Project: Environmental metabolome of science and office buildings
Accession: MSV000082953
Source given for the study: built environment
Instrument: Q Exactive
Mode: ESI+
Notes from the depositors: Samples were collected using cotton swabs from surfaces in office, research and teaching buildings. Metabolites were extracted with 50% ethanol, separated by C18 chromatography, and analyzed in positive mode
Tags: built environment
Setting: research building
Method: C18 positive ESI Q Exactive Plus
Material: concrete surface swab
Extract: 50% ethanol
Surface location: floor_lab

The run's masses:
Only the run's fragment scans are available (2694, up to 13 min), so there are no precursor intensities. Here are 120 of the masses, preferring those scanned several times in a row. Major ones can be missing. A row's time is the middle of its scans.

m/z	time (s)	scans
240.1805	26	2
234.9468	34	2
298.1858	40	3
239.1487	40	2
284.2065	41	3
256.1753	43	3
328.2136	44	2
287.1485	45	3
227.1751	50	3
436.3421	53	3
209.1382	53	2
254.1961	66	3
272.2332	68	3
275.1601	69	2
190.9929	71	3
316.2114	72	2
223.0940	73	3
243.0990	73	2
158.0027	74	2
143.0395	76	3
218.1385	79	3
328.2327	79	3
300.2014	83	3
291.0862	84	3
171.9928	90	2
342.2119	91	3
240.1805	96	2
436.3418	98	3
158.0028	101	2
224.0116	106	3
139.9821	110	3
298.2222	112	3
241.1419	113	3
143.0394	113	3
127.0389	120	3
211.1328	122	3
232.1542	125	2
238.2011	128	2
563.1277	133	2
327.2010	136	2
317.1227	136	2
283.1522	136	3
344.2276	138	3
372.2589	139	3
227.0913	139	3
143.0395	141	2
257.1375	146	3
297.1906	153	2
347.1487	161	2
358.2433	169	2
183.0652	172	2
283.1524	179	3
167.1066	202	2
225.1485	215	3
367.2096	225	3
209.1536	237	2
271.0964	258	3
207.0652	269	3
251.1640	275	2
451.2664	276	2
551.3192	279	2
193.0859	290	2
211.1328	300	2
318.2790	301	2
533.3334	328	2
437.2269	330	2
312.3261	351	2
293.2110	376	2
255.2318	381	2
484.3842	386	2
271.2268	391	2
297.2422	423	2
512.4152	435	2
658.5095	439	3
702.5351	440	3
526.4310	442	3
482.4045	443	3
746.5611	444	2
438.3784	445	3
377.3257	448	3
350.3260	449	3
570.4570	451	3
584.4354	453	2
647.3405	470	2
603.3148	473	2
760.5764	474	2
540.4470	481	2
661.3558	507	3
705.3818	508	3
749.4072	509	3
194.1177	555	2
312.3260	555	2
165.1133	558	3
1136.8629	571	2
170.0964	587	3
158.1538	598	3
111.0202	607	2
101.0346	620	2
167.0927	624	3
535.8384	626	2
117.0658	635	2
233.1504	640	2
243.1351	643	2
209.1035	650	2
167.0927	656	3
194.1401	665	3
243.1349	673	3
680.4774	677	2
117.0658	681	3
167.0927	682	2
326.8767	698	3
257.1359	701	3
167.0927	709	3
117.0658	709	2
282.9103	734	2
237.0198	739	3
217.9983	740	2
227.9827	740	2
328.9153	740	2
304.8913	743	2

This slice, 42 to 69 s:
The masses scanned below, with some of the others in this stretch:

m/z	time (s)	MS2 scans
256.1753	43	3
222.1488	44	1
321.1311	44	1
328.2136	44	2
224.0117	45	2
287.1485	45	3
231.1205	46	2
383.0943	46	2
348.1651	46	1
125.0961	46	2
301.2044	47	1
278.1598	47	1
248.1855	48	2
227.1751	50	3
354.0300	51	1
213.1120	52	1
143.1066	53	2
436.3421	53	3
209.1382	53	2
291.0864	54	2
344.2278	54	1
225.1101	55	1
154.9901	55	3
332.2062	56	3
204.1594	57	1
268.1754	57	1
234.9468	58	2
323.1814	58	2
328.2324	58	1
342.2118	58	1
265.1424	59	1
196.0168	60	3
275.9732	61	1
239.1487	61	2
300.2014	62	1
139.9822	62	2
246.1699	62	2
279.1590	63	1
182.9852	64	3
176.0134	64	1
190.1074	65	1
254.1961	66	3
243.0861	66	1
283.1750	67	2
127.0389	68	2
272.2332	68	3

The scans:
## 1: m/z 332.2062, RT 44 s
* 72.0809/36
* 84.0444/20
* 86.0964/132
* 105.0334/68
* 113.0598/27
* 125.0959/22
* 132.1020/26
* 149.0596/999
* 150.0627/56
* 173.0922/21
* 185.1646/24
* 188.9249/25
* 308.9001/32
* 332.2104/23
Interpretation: Ion C16H30NO6+, likely [M+NH4]+ of C16H26O6; structure open. This scan alone may not settle the call. (p = 0.72).
Annotated peaks:
m/z 105.0334 C7H5O+
m/z 149.0596 C9H9O2+
m/z 332.2104 C16H30NO6+ (precursor)

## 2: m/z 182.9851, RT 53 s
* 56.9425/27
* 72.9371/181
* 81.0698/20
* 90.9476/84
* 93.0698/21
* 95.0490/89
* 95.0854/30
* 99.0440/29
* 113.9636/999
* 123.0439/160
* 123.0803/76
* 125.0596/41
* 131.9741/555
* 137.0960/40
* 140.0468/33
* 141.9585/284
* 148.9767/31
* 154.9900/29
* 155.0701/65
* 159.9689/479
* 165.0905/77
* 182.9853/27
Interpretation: Probably not a sample metabolite as such: iron adduct ion, FeC5H7N2O2+. This scan alone may not settle the call. (p = 0.92)

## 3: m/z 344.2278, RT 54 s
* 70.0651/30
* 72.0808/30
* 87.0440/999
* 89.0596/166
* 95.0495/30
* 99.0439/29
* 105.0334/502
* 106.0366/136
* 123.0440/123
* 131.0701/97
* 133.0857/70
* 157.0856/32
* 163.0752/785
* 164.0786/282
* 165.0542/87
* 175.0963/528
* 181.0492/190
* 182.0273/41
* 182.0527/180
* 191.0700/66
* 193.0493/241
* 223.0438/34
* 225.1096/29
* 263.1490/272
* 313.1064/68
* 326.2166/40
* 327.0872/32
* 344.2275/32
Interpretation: [M+NH4]+ of C14H30O8, probably heptaethylene glycol, OCCOCCOCCOCCOCCOCCOCCO. (p = 0.77).
Ranked candidates for C14H30O8 [M+NH4]+:
heptaethylene glycol, OCCOCCOCCOCCOCCOCCOCCO, p=0.77
other, p=0.23
Annotated peaks:
m/z 87.0440 C4H7O2+
m/z 89.0596 C4H9O2+ (*CCOCCO)
m/z 105.0334 C7H5O+
m/z 123.0440 C7H7O2+
m/z 131.0701 C6H11O3+
m/z 133.0857 C6H13O3+ (*CCOCCOCCO)
m/z 163.0752 C10H11O2+
m/z 165.0542 C9H9O3+
m/z 175.0963 C8H15O4+
m/z 263.1490 C12H23O6+
m/z 326.2166 C14H32NO7+ (loss of H2O)
m/z 344.2275 C14H34NO8+ (precursor)

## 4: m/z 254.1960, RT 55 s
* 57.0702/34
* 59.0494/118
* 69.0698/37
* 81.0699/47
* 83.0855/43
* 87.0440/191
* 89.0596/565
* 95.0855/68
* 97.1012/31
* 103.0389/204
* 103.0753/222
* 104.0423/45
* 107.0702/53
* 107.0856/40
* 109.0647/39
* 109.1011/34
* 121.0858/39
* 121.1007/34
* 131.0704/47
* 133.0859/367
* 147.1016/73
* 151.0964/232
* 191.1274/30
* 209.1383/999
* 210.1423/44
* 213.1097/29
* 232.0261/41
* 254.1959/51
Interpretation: Ion C11H28NO5+, likely [M+NH4]+ of C11H24O5; structure open. (p = 0.72). Class: Organooxygen compounds.
Annotated peaks:
m/z 59.0494 C3H7O+
m/z 81.0699 C6H9+
m/z 83.0855 C6H11+
m/z 87.0440 C4H7O2+
m/z 89.0596 C4H9O2+
m/z 95.0855 C7H11+
m/z 103.0389 C4H7O3+
m/z 103.0753 C5H11O2+
m/z 107.0702 C4H11O3+
m/z 107.0856 C8H11+
m/z 131.0704 C6H11O3+
m/z 133.0859 C6H13O3+
m/z 151.0964 C6H15O4+
m/z 209.1383 C9H21O5+ (loss of C2H7N)
m/z 254.1959 C11H28NO5+ (precursor)

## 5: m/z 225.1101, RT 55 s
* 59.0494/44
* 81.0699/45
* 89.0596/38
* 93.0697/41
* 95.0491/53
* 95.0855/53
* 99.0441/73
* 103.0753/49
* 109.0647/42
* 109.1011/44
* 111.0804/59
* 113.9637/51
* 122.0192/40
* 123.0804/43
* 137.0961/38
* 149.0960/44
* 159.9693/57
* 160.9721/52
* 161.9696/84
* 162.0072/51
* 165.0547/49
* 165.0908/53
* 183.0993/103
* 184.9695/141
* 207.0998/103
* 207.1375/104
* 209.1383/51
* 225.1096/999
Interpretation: Ion formula probably C10H18NaO4+. This scan alone may not settle the call. (p = 0.79).
Annotated peaks:
m/z 59.0494 C3H7O+
m/z 81.0699 C6H9+
m/z 89.0596 C4H9O2+
m/z 93.0697 C7H9+
m/z 95.0491 C6H7O+
m/z 95.0855 C7H11+
m/z 99.0441 C5H7O2+
m/z 103.0753 C5H11O2+
m/z 109.0647 C7H9O+
m/z 109.1011 C8H13+
m/z 111.0804 C7H11O+
m/z 123.0804 C8H11O+
m/z 137.0961 C9H13O+
m/z 149.0960 C10H13O+
m/z 165.0908 C10H13O2+
m/z 183.0993 C8H16NaO3+ (loss of C2H2O)
m/z 207.0998 C10H16NaO3+ (loss of H2O)
m/z 225.1096 C10H18NaO4+ (precursor)

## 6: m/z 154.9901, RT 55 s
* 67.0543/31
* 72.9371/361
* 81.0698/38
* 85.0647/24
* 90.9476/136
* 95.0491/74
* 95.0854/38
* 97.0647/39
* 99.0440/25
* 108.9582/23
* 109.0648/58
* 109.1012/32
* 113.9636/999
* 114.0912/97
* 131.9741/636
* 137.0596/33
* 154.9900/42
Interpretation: Likely inorganic or metal-containing ion. (p = 0.80)

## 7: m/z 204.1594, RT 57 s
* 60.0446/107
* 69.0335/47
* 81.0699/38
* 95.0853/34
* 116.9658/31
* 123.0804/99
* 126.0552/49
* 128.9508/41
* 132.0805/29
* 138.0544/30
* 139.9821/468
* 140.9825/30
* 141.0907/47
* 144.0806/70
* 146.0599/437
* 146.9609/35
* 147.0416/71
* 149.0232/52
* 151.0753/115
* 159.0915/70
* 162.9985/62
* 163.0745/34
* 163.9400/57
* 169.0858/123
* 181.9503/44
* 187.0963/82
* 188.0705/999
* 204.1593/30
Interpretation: Ion formula probably C10H22NO3+. This scan alone may not settle the call. Some main peaks are unassigned, so the spectrum may be mixed.

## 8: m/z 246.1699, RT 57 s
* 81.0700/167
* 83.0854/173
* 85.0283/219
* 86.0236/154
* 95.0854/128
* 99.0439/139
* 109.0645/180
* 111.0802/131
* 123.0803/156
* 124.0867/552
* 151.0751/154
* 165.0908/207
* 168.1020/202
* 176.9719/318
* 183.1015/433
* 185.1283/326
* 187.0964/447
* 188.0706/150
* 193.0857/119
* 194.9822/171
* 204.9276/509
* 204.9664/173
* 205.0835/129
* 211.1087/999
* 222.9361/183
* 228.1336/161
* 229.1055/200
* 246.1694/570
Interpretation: Ion formula probably C12H24NO4+.

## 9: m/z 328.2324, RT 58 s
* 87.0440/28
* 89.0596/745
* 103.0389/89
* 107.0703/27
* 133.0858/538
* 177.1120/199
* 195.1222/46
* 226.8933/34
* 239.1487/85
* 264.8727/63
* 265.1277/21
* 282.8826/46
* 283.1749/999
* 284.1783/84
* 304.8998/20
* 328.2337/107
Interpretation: Tentatively CCOCCOCCOCCOCCOCCOCCO (C14H30O7, [M+NH4]+). (p = 0.62).
Ranked candidates for C14H30O7 [M+NH4]+:
CCOCCOCCOCCOCCOCCOCCO, p=0.62
other, p=0.38
Annotated peaks:
m/z 89.0596 C4H9O2+
m/z 103.0389 C4H7O3+
m/z 133.0858 C6H13O3+
m/z 177.1120 C8H17O4+
m/z 195.1222 C8H19O5+
m/z 239.1487 C10H23O6+ (loss of C4H11NO)
m/z 283.1749 C12H27O7+ (loss of C2H7N)
m/z 328.2337 C14H34NO7+ (precursor)

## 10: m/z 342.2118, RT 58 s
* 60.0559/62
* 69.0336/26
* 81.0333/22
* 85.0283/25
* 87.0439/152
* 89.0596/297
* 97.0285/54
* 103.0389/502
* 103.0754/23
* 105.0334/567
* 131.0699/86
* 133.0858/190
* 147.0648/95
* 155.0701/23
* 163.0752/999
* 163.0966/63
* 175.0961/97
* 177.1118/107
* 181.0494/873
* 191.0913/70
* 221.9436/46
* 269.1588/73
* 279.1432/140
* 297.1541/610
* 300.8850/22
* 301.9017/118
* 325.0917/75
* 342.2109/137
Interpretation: Ion C14H32NO8+, likely [M+NH4]+ of C14H28O8; structure open. (p = 0.87).
Ranked candidates for C14H28O8 [M+NH4]+:
CCOC(=O)COCCOCCOCCOCCOCCO, p=0.12
other, p=0.88
Annotated peaks:
m/z 87.0439 C4H7O2+
m/z 89.0596 C4H9O2+
m/z 97.0285 C5H5O2+
m/z 103.0389 C4H7O3+
m/z 105.0334 C7H5O+
m/z 131.0699 C6H11O3+
m/z 133.0858 C6H13O3+
m/z 147.0648 C6H11O4+
m/z 163.0752 C10H11O2+
m/z 163.0966 C7H15O4+
m/z 175.0961 C8H15O4+
m/z 177.1118 C8H17O4+
m/z 181.0494 C9H9O4+
m/z 269.1588 C11H25O7+ (loss of C3H7NO)
m/z 279.1432 C12H23O7+
m/z 297.1541 C12H25O8+ (loss of C2H7N)
m/z 342.2109 C14H32NO8+ (precursor)

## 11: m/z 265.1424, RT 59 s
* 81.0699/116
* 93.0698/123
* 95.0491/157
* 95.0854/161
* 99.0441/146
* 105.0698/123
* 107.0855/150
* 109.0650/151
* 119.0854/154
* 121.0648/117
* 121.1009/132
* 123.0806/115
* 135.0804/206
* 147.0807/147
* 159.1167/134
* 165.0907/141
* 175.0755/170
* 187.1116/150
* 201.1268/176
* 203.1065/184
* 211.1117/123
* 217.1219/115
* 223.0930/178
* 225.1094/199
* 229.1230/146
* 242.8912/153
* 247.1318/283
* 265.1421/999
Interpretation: Ion C15H21O4+, likely [M+H]+ of C15H20O4; structure open. (p = 0.84).
Annotated peaks:
m/z 81.0699 C6H9+
m/z 93.0698 C7H9+
m/z 95.0491 C6H7O+
m/z 95.0854 C7H11+
m/z 99.0441 C5H7O2+
m/z 105.0698 C8H9+
m/z 107.0855 C8H11+
m/z 109.0650 C7H9O+
m/z 119.0854 C9H11+
m/z 121.0648 C8H9O+
m/z 121.1009 C9H13+
m/z 123.0806 C8H11O+
m/z 135.0804 C9H11O+
m/z 147.0807 C10H11O+
m/z 159.1167 C12H15+
m/z 165.0907 C10H13O2+
m/z 175.0755 C11H11O2+ (loss of C4H10O2)
m/z 187.1116 C13H15O+ (loss of C2H6O3)
m/z 201.1268 C14H17O+ (loss of CH2O2 + H2O)
m/z 203.1065 C13H15O2+ (loss of C2H6O2)
m/z 211.1117 C15H15O+ (loss of 3 H2O)
m/z 217.1219 C14H17O2+ (loss of CH4O2)
m/z 229.1230 C15H17O2+ (loss of 2 H2O)
m/z 247.1318 C15H19O3+ (loss of H2O)
m/z 265.1421 C15H21O4+ (precursor)

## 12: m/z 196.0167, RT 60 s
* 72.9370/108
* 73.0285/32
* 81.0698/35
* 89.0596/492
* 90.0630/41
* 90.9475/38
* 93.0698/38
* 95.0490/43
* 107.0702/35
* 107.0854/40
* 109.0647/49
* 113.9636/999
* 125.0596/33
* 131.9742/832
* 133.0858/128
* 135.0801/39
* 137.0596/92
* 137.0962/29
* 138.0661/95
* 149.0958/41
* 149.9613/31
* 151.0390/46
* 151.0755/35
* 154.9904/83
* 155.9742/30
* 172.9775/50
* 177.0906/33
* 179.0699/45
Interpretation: Probably not a sample metabolite as such: iron adduct ion, FeC6H10N3O+. (p = 0.73)

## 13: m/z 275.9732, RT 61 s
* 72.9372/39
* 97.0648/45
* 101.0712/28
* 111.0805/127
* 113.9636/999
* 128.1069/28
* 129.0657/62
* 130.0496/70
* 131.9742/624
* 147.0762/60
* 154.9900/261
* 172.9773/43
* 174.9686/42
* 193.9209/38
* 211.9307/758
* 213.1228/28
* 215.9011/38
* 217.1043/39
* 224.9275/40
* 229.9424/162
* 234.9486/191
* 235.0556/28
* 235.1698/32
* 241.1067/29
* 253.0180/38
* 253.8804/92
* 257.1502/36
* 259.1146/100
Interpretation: Likely inorganic or metal-containing ion. (p = 0.80)

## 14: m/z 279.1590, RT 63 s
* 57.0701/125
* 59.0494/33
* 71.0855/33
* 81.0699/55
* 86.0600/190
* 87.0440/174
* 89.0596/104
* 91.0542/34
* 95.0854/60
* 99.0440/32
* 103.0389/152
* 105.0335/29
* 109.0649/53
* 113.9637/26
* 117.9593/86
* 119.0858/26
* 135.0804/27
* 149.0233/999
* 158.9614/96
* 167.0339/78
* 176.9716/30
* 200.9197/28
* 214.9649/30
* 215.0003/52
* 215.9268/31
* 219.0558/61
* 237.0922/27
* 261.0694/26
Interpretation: Ion C16H23O4+, likely [M+H]+ of C16H22O4; structure open. (p = 0.80).
Ranked candidates for C16H22O4 [M+H]+:
Octyl hydrogen phthalate, CCCCCCCCOC(=O)c1ccccc1C(=O)O, p=0.21
Diisobutyl phthalate, CC(C)COC(=O)c1ccccc1C(=O)OCC(C)C, p=0.07
MEHP, CCCCC(CC)COC(=O)c1ccccc1C(=O)O, p=0.06
other, p=0.66
Annotated peaks:
m/z 57.0701 C4H9+
m/z 81.0699 C6H9+
m/z 87.0440 C4H7O2+
m/z 95.0854 C7H11+
m/z 103.0389 C4H7O3+
m/z 109.0649 C7H9O+
m/z 149.0233 C8H5O3+
m/z 167.0339 C8H7O4+

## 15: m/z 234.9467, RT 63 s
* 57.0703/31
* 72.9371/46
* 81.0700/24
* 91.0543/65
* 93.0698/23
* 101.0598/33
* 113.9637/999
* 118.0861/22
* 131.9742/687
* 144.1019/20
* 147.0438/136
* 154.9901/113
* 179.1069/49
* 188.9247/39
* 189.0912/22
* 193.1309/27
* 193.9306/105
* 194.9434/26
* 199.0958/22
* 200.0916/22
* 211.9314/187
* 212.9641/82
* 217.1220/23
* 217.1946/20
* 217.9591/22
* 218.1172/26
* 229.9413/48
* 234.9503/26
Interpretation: Probably not a sample metabolite as such: iron adduct ion, FeC4H7N2O4S+. (p = 0.63)

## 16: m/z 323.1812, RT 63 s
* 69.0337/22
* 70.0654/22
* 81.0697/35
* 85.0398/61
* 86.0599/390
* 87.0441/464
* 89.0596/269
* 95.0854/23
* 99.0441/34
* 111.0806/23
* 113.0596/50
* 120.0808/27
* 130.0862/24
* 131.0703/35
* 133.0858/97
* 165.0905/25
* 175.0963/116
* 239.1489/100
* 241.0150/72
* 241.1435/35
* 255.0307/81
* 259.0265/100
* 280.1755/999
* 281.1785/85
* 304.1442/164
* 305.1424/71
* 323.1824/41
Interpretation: Neutral losses: HNCO to 280.1755. Fragments with one fitting formula: 133.0858 C6H13O3+, 113.0596 C6H9O2+, 89.0596 C4H9O2+, 87.0441 C4H7O2+, 86.0599 C4H8NO+, 85.0398 C3H5N2O+. Candidate ion formulas, none certain: C13H27N2O7+ 0.26.

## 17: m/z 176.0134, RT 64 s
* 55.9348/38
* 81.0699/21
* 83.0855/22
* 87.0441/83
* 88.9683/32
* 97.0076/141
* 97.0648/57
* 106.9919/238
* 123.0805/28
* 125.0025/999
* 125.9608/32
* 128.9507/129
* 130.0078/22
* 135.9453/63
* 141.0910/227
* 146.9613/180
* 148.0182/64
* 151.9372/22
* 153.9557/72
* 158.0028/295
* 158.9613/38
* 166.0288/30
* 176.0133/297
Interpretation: Neutral losses: H2O to 158.0028.

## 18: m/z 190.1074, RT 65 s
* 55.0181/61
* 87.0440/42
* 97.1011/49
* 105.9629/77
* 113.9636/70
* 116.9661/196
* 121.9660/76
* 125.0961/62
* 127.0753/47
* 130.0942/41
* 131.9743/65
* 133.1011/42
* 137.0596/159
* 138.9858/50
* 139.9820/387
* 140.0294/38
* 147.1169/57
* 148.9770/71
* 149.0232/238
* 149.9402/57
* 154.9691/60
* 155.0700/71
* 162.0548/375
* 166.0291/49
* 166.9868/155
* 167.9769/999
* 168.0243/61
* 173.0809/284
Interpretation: Ion C8H16NO4+, likely [M+NH4]+ of C8H12O4; structure open. Some main peaks are unassigned, so the spectrum may be mixed.

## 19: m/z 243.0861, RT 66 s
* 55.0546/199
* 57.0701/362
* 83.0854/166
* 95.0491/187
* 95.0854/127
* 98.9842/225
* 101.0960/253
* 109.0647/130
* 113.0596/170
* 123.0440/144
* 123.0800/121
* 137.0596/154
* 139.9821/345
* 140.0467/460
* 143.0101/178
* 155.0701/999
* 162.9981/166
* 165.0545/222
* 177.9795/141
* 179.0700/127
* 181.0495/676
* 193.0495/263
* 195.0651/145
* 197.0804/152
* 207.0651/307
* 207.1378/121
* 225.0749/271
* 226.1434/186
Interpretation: Tentatively 2,3-dihydroxy-1-(4-hydroxy-3,5-dimethoxyphenyl)propan-1-one, COc1cc(C(=O)C(O)CO)cc(OC)c1O (C11H14O6, [M+H]+). (p = 0.57).
Ranked candidates for C11H14O6 [M+H]+:
2,3-dihydroxy-1-(4-hydroxy-3,5-dimethoxyphenyl)propan-1-one, COc1cc(C(=O)C(O)CO)cc(OC)c1O, p=0.57
methyl 2-hydroxy-2-(4-hydroxy-3,5-dimethoxyphenyl)acetate, COC(=O)C(O)c1cc(OC)c(O)c(OC)c1, p=0.04
other, p=0.39
Annotated peaks:
m/z 55.0546 C4H7+
m/z 57.0701 C4H9+
m/z 83.0854 C6H11+
m/z 95.0491 C6H7O+
m/z 95.0854 C7H11+
m/z 109.0647 C7H9O+
m/z 113.0596 C6H9O2+
m/z 123.0440 C7H7O2+
m/z 123.0800 C8H11O+
m/z 137.0596 C8H9O2+
m/z 140.0467 C7H8O3+•
m/z 155.0701 C8H11O3+ (loss of C3H4O3)
m/z 165.0545 C9H9O3+ (loss of C2H6O3)
m/z 179.0700 C10H11O3+ (loss of CH2O2 + H2O)
m/z 181.0495 C9H9O4+ (loss of C2H6O2)
m/z 193.0495 C10H9O4+
m/z 195.0651 C10H11O4+ (loss of CH4O2)
m/z 197.0804 C10H13O4+ (loss of CH2O2)
m/z 207.0651 C11H11O4+ (loss of 2 H2O)
m/z 225.0749 C11H13O5+ (loss of H2O)

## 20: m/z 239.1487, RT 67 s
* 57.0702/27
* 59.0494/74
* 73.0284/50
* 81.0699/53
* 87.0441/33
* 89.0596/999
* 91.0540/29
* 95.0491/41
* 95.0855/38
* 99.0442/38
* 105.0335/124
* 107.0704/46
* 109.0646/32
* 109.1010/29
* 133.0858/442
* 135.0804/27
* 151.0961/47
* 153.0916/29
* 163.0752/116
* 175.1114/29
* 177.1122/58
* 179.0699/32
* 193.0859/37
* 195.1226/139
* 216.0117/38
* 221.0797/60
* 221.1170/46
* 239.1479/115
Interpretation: Likely pentaethylene glycol, OCCOCCOCCOCCOCCO or a close isomer (C10H22O6, [M+H]+). (p = 0.71).
Ranked candidates for C10H22O6 [M+H]+:
pentaethylene glycol, OCCOCCOCCOCCOCCO, p=0.39
other, p=0.61
Annotated peaks:
m/z 59.0494 C3H7O+
m/z 73.0284 C3H5O2+
m/z 81.0699 C6H9+
m/z 89.0596 C4H9O2+
m/z 95.0491 C6H7O+
m/z 105.0335 C7H5O+
m/z 107.0704 C4H11O3+
m/z 133.0858 C6H13O3+
m/z 151.0961 C6H15O4+ (loss of C4H8O2)
m/z 177.1122 C8H17O4+ (loss of C2H6O2)
m/z 195.1226 C8H19O5+ (loss of C2H4O)
m/z 239.1479 C10H23O6+ (precursor)

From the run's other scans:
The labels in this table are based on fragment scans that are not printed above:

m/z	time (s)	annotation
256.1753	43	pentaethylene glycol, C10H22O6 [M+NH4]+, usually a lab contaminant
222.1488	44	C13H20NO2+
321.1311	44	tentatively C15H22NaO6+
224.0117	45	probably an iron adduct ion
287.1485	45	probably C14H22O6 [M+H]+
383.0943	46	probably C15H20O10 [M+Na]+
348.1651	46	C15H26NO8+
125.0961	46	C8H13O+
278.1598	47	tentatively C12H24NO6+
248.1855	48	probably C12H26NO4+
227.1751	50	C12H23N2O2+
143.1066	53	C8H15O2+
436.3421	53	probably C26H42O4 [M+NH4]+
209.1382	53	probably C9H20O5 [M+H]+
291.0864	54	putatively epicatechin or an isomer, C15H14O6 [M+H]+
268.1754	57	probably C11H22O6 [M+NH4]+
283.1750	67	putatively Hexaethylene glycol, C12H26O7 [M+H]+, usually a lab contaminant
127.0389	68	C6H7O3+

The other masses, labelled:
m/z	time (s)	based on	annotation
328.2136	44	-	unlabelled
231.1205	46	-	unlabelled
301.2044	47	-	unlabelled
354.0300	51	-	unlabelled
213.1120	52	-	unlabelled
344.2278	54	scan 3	likely heptaethylene glycol, C14H30O8 [M+NH4]+, usually a lab contaminant
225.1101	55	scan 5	tentatively C10H18NaO4+
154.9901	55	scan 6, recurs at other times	probably an inorganic or metal-containing ion (perhaps background, or a peak's tail)
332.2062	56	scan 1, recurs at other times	probably C16H26O6 [M+NH4]+ (perhaps background, or a peak's tail)
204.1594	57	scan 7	tentatively C10H22NO3+ (the spectrum may be mixed)
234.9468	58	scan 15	probably an iron adduct ion
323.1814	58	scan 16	unlabelled
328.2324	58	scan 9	tentatively CCOCCOCCOCCOCCOCCOCCO, C14H30O7 [M+NH4]+, usually a lab contaminant
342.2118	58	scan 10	probably C14H28O8 [M+NH4]+
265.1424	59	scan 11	probably C15H20O4 [M+H]+
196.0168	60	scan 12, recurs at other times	probably an iron adduct ion (perhaps background, or a peak's tail)
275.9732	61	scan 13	probably an inorganic or metal-containing ion
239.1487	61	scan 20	likely pentaethylene glycol or an isomer, C10H22O6 [M+H]+, usually a lab contaminant
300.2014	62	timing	probably [M+NH4]+ of the molecule that gives 283.1750 (putatively Hexaethylene glycol), usually a lab contaminant
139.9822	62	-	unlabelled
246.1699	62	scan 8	tentatively C12H24NO4+
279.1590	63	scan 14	probably C16H22O4 [M+H]+
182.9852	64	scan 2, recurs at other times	probably an iron adduct ion (perhaps background, or a peak's tail)
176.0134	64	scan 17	unlabelled
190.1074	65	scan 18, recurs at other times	probably C8H12O4 [M+NH4]+ (the spectrum may be mixed) (perhaps background, or a peak's tail)
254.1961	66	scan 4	probably C11H24O5 [M+NH4]+
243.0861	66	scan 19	tentatively 2,3-dihydroxy-1-(4-hydroxy-3,5-dimethoxyphenyl)propan-1-one, C11H14O6 [M+H]+
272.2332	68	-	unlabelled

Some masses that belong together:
- At 67 s, 2 masses probably come from one molecule, putatively Hexaethylene glycol (C12H26O7), usually a lab contaminant: 283.1750 [M+H]+ and 300.2014 [M+NH4]+.